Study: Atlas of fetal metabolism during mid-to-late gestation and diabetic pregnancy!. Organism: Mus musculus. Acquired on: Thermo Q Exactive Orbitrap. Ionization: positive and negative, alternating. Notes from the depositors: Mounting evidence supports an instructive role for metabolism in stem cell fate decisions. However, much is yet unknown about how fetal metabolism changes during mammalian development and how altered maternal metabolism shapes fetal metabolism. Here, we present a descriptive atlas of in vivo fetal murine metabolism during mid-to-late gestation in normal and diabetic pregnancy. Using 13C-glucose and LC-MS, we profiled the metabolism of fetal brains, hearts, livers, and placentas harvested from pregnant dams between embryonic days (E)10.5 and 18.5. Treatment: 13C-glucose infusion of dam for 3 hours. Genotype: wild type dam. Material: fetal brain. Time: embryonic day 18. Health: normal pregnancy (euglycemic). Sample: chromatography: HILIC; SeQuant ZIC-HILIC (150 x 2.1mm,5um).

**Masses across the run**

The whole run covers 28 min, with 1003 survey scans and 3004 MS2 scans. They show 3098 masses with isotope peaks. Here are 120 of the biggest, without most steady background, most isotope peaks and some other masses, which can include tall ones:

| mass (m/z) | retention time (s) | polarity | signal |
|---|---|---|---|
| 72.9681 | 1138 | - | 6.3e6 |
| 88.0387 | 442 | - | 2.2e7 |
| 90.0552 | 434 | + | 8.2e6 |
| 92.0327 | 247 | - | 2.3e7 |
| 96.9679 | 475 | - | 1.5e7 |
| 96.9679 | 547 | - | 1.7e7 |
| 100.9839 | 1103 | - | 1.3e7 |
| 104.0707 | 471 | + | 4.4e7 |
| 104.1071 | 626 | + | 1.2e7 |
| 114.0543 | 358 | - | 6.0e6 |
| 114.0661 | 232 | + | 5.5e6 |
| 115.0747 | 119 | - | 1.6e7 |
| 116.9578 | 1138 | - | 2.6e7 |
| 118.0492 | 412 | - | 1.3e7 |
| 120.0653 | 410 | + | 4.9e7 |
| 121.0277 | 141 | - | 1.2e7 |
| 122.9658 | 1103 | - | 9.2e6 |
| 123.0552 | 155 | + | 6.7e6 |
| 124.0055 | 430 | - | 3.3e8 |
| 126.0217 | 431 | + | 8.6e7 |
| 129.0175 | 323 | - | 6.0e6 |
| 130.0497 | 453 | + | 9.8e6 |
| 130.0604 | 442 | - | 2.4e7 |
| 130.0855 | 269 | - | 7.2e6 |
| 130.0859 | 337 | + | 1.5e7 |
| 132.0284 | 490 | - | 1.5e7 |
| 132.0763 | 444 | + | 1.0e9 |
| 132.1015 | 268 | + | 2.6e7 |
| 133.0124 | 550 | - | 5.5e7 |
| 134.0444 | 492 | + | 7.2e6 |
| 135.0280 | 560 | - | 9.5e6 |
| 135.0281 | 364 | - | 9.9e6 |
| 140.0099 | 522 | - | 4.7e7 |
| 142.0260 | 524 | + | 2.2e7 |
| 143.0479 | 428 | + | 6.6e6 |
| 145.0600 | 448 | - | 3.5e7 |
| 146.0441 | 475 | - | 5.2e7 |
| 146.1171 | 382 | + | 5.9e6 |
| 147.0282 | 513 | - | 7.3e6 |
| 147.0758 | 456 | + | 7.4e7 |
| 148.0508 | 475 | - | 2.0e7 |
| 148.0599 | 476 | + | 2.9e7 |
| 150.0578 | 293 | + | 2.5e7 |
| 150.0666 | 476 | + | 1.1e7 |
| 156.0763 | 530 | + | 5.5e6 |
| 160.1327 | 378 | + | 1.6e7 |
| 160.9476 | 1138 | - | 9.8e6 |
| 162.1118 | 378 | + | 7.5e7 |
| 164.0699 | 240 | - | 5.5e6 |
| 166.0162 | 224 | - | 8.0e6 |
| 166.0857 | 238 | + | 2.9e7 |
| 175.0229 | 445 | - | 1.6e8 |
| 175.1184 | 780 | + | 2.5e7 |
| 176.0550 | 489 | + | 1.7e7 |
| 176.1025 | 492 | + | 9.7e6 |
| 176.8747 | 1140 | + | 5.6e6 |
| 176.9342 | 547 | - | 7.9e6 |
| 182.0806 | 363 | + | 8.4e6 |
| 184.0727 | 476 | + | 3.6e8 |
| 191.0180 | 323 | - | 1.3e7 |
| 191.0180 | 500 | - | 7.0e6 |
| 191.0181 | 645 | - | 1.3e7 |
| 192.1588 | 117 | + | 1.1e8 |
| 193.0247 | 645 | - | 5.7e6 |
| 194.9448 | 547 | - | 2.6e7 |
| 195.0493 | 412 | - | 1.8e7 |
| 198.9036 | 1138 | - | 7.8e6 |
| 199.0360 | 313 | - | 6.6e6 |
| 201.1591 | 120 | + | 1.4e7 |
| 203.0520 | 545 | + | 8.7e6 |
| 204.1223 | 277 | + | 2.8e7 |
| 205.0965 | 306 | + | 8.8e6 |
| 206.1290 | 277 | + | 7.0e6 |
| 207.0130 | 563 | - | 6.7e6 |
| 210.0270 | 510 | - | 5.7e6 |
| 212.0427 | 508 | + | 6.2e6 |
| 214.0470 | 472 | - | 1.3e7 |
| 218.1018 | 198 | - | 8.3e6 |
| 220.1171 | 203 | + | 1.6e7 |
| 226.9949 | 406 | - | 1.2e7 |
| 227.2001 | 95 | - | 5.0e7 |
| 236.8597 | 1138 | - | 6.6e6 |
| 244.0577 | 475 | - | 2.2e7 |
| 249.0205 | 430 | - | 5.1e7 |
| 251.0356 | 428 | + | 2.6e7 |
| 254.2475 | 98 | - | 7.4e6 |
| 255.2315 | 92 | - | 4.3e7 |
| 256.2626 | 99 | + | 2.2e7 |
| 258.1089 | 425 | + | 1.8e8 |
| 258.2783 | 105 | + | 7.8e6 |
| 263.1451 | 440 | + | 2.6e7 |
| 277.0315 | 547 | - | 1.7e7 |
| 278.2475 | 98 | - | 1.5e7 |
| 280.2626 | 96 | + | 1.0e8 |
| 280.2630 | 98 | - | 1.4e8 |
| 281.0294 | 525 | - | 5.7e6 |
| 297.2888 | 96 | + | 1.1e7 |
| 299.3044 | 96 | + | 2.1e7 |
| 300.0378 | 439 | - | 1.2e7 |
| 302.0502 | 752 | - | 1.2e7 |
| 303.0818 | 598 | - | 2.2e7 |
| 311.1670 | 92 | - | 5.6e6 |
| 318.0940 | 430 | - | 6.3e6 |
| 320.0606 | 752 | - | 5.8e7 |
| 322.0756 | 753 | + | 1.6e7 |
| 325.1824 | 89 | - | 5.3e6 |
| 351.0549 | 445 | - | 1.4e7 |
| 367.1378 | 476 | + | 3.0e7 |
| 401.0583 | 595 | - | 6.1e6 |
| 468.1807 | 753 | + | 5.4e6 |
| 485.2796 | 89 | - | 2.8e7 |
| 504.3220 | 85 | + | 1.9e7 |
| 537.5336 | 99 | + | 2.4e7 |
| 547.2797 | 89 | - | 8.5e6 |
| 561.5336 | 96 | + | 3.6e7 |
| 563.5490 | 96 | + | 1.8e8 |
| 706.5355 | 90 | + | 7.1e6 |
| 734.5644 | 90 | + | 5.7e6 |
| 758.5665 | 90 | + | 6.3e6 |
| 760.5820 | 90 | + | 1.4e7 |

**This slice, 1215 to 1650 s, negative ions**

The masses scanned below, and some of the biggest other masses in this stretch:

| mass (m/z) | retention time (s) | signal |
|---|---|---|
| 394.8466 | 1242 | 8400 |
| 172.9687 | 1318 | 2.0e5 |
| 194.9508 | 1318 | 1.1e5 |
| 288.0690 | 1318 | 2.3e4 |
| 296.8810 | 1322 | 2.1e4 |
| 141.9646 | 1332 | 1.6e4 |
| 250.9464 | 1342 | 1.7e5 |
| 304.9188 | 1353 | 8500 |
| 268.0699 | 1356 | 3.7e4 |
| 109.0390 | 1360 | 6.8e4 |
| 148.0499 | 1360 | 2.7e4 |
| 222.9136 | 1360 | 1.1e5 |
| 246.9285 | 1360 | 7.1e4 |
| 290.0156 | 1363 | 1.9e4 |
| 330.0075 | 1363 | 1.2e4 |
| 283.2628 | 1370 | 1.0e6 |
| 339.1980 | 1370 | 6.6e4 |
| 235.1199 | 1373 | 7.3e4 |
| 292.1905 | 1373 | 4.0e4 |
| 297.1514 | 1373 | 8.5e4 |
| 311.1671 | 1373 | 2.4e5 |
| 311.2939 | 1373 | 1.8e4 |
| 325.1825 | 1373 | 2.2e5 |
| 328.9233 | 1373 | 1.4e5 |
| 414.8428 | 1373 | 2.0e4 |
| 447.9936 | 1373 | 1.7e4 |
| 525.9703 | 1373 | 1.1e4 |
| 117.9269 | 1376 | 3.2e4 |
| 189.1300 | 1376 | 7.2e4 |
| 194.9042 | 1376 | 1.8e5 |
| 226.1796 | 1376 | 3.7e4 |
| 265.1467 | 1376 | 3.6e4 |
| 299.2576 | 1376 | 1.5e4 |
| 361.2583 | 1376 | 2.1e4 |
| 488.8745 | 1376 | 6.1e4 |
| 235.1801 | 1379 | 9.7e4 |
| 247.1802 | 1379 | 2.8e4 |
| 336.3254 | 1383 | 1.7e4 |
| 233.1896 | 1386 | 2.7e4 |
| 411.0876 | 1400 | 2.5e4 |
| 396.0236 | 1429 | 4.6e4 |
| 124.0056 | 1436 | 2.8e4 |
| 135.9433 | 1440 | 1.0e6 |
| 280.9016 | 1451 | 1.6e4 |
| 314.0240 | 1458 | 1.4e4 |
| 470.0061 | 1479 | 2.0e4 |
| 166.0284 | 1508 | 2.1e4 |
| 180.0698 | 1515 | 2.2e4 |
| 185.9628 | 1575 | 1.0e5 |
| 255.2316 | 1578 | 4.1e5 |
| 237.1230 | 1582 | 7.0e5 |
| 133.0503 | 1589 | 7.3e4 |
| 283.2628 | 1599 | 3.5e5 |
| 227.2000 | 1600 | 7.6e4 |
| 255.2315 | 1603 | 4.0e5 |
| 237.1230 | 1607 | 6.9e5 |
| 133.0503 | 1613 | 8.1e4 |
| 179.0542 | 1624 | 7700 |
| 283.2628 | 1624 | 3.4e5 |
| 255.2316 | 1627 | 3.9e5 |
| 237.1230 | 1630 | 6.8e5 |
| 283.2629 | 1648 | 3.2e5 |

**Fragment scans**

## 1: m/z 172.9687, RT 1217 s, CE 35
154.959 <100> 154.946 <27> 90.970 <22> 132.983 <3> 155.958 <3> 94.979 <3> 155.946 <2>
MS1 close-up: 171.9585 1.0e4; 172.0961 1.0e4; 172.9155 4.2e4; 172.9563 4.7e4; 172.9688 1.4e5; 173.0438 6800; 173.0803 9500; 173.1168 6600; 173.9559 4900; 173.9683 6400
Likely inorganic or metal-containing ion.

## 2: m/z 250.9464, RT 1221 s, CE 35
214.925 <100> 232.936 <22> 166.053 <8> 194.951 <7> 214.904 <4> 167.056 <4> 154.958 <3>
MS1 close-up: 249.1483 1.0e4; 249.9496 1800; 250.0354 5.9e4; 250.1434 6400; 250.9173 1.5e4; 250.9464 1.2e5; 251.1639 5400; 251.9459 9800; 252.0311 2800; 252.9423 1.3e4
Likely inorganic or metal-containing ion.

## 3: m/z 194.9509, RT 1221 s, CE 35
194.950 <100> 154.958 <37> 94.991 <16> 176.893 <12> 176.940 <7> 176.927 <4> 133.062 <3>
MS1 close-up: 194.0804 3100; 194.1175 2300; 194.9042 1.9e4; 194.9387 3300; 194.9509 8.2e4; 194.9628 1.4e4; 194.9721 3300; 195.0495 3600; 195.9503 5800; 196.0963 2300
Likely inorganic or metal-containing ion.

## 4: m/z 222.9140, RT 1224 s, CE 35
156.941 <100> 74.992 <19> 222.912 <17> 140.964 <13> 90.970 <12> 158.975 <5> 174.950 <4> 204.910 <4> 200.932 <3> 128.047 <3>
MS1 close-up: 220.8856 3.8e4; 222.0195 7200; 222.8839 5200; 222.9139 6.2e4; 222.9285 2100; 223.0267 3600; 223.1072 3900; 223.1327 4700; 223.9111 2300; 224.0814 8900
Likely inorganic or metal-containing ion.

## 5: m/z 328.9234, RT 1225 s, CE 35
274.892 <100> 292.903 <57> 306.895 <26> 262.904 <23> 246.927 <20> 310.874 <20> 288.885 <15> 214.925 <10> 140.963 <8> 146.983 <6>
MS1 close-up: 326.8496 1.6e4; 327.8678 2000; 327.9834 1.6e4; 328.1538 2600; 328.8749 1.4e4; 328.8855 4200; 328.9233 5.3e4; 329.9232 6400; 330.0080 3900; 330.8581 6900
Likely inorganic or metal-containing ion.

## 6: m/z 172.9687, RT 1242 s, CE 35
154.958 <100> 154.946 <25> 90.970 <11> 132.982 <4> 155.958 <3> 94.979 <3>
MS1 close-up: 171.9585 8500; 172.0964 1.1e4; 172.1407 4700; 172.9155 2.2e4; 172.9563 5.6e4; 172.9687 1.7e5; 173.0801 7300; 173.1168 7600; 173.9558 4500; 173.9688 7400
Likely inorganic or metal-containing ion.

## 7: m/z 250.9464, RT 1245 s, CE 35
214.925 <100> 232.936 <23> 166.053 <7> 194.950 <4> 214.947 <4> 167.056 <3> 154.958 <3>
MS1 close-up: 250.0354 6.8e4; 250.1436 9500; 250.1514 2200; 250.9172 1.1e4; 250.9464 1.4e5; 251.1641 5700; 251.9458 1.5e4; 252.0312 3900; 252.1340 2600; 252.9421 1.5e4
Likely inorganic or metal-containing ion.

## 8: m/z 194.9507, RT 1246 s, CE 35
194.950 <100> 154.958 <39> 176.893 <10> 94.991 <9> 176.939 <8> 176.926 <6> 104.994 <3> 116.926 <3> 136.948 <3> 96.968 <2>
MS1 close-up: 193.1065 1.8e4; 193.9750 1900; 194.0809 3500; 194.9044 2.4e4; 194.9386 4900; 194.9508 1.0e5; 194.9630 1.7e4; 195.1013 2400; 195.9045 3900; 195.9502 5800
Likely inorganic or metal-containing ion.

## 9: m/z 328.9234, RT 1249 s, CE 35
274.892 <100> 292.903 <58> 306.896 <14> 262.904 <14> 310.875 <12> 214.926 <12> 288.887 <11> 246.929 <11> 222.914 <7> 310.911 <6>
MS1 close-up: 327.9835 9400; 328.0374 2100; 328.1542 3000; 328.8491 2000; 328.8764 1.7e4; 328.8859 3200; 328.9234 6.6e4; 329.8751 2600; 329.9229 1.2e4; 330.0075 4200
Likely inorganic or metal-containing ion.

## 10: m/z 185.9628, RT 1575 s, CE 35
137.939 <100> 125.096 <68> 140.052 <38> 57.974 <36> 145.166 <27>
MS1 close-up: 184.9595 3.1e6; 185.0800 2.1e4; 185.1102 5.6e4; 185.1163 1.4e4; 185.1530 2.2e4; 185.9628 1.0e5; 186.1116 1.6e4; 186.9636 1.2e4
Likely inorganic or metal-containing ion. A better scan would help confirm this.

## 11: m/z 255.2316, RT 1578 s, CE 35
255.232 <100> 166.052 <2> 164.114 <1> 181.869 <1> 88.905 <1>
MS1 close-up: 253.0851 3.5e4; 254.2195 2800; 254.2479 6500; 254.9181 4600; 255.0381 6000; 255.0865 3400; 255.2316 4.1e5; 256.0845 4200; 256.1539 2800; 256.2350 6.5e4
Tentative composition C16H31O2-.

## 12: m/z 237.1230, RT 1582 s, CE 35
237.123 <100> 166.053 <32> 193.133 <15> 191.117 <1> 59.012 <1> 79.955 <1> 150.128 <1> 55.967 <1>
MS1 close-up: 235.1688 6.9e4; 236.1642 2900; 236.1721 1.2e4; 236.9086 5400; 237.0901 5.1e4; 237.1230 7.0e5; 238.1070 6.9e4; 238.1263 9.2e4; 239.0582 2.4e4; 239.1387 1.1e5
Ion C12H17N2O3-, likely [M-H]- of C12H18N2O3; structure open.

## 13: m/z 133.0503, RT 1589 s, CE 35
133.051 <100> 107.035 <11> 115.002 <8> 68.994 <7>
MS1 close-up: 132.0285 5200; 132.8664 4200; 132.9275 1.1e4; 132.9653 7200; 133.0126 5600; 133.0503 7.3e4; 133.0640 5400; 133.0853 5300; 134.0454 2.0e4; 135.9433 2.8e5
The ion is C5H9O4-.

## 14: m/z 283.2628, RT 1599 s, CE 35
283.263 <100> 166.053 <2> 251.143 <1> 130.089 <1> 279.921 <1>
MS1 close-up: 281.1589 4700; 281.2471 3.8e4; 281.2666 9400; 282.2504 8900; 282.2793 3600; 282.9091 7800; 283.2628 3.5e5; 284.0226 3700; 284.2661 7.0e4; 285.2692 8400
The ion is C18H35O2-.

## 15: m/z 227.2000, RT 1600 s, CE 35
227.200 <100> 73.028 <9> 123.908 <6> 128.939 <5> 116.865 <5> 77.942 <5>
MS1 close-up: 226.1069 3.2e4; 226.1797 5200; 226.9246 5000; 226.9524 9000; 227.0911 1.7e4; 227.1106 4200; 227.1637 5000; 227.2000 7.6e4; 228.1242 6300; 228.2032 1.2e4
Tentative composition C14H27O2-.

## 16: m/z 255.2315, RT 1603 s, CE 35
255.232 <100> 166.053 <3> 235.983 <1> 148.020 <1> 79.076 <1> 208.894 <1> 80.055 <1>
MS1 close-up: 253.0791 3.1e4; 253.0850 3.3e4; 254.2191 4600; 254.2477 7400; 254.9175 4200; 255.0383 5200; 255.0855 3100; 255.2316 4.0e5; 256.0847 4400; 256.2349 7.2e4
Tentative composition C16H31O2-.

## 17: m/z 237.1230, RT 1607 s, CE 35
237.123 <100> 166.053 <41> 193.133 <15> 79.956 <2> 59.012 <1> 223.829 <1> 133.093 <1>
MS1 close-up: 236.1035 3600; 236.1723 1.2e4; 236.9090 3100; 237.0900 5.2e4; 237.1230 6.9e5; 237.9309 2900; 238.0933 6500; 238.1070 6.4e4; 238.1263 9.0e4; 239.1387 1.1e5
Tentative composition C12H17N2O3-. A better scan would help confirm this.

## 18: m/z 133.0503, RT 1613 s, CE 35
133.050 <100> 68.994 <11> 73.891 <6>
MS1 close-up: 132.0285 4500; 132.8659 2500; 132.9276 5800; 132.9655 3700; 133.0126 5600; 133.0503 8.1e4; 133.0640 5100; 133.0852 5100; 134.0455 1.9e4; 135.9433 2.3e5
Tentative composition C5H9O4-. A better scan would help confirm this.

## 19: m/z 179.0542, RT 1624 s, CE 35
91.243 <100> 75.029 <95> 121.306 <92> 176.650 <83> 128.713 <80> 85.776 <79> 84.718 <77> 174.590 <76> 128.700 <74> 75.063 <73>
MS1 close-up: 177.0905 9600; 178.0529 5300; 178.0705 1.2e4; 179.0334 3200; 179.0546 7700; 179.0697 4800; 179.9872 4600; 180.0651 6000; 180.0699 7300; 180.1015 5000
Tentative composition C6H11O6-. This ion alone may not settle the call. Some main peaks are unassigned, so the spectrum may be mixed. The spectrum may be mixed.

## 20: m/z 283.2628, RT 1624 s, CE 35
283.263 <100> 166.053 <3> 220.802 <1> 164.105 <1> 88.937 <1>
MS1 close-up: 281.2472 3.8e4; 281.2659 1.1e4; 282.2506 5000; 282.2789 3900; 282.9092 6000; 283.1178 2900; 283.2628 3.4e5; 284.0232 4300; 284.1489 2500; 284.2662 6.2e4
The ion is C18H35O2-.

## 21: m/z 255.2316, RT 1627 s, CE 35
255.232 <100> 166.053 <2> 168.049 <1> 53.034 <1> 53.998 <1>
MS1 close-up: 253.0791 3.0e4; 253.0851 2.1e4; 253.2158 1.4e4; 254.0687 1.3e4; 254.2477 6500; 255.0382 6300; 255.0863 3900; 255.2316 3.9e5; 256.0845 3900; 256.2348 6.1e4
The ion is C16H31O2-.

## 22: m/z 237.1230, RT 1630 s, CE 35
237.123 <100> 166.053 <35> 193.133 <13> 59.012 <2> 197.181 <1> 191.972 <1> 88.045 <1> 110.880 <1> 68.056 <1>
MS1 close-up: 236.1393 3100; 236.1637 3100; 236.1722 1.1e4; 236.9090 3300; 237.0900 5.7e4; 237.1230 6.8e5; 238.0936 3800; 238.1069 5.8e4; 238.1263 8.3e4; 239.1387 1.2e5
Tentative composition C12H17N2O3-. A better scan would help confirm this.

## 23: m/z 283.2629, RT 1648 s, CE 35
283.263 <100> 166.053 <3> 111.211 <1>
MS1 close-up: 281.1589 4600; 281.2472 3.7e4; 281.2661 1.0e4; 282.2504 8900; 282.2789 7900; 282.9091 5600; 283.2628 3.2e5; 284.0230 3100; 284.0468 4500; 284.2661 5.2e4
The ion is C18H35O2-. A better scan would help confirm this.

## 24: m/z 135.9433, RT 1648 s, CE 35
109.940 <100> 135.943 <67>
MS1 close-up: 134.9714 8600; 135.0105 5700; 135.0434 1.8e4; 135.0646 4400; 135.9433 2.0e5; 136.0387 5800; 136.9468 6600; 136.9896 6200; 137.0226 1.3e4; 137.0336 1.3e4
Likely inorganic or metal-containing ion.

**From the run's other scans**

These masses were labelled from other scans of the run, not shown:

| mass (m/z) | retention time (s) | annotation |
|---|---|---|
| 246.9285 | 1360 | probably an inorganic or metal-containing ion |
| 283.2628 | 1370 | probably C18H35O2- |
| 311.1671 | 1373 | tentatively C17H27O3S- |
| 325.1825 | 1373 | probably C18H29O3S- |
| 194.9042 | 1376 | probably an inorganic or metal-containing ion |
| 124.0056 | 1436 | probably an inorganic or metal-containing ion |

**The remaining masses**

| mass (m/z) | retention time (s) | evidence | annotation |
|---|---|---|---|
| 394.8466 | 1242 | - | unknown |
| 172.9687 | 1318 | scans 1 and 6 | probably an inorganic or metal-containing ion |
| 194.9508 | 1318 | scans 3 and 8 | probably an inorganic or metal-containing ion |
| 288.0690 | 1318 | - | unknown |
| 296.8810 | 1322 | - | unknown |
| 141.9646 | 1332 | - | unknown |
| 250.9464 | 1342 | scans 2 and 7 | probably an inorganic or metal-containing ion |
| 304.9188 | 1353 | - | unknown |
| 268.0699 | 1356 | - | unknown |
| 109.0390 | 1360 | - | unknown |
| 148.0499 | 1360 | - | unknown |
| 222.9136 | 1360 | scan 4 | probably an inorganic or metal-containing ion |
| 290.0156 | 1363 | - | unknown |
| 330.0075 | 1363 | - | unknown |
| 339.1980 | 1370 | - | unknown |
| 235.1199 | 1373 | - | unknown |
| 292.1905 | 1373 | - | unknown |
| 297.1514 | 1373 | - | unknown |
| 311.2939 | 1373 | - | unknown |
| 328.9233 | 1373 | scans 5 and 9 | probably an inorganic or metal-containing ion |
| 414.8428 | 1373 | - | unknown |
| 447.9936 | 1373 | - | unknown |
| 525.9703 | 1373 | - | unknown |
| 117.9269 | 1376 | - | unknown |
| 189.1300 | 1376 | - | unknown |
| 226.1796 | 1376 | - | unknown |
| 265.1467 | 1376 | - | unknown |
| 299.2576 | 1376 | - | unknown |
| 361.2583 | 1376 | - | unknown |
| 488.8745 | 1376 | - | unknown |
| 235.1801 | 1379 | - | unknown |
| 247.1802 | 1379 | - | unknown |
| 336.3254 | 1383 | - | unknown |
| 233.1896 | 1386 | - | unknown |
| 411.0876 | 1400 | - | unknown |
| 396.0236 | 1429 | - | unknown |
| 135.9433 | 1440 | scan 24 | probably an inorganic or metal-containing ion |
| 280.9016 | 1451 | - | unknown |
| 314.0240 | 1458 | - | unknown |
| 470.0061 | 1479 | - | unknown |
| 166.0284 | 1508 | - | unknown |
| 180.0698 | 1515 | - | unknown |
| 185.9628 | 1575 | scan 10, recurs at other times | probably an inorganic or metal-containing ion (perhaps background, or a peak's tail) |
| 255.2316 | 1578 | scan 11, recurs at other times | tentatively C16H31O2- (perhaps background, or a peak's tail) |
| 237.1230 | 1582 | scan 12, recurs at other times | probably C12H18N2O3 [M-H]- (perhaps background, or a peak's tail) |
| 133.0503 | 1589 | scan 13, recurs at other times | probably C5H9O4- (perhaps background, or a peak's tail) |
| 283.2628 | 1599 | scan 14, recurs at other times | probably C18H35O2- (perhaps background, or a peak's tail) |
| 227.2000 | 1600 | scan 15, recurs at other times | tentatively C14H27O2- (perhaps background, or a peak's tail) |
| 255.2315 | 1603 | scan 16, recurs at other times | tentatively C16H31O2- (perhaps background, or a peak's tail) |
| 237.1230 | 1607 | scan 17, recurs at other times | tentatively C12H17N2O3- (perhaps background, or a peak's tail) |
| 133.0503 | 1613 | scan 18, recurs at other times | tentatively C5H9O4- (perhaps background, or a peak's tail) |
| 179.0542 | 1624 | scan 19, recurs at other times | tentatively C6H11O6- (the spectrum may be mixed) (perhaps background, or a peak's tail) |
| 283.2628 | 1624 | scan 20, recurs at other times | probably C18H35O2- (perhaps background, or a peak's tail) |
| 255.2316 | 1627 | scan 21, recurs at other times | probably C16H31O2- (perhaps background, or a peak's tail) |
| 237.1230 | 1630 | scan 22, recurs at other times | tentatively C12H17N2O3- (perhaps background, or a peak's tail) |
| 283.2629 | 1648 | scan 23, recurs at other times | probably C18H35O2- (perhaps background, or a peak's tail) |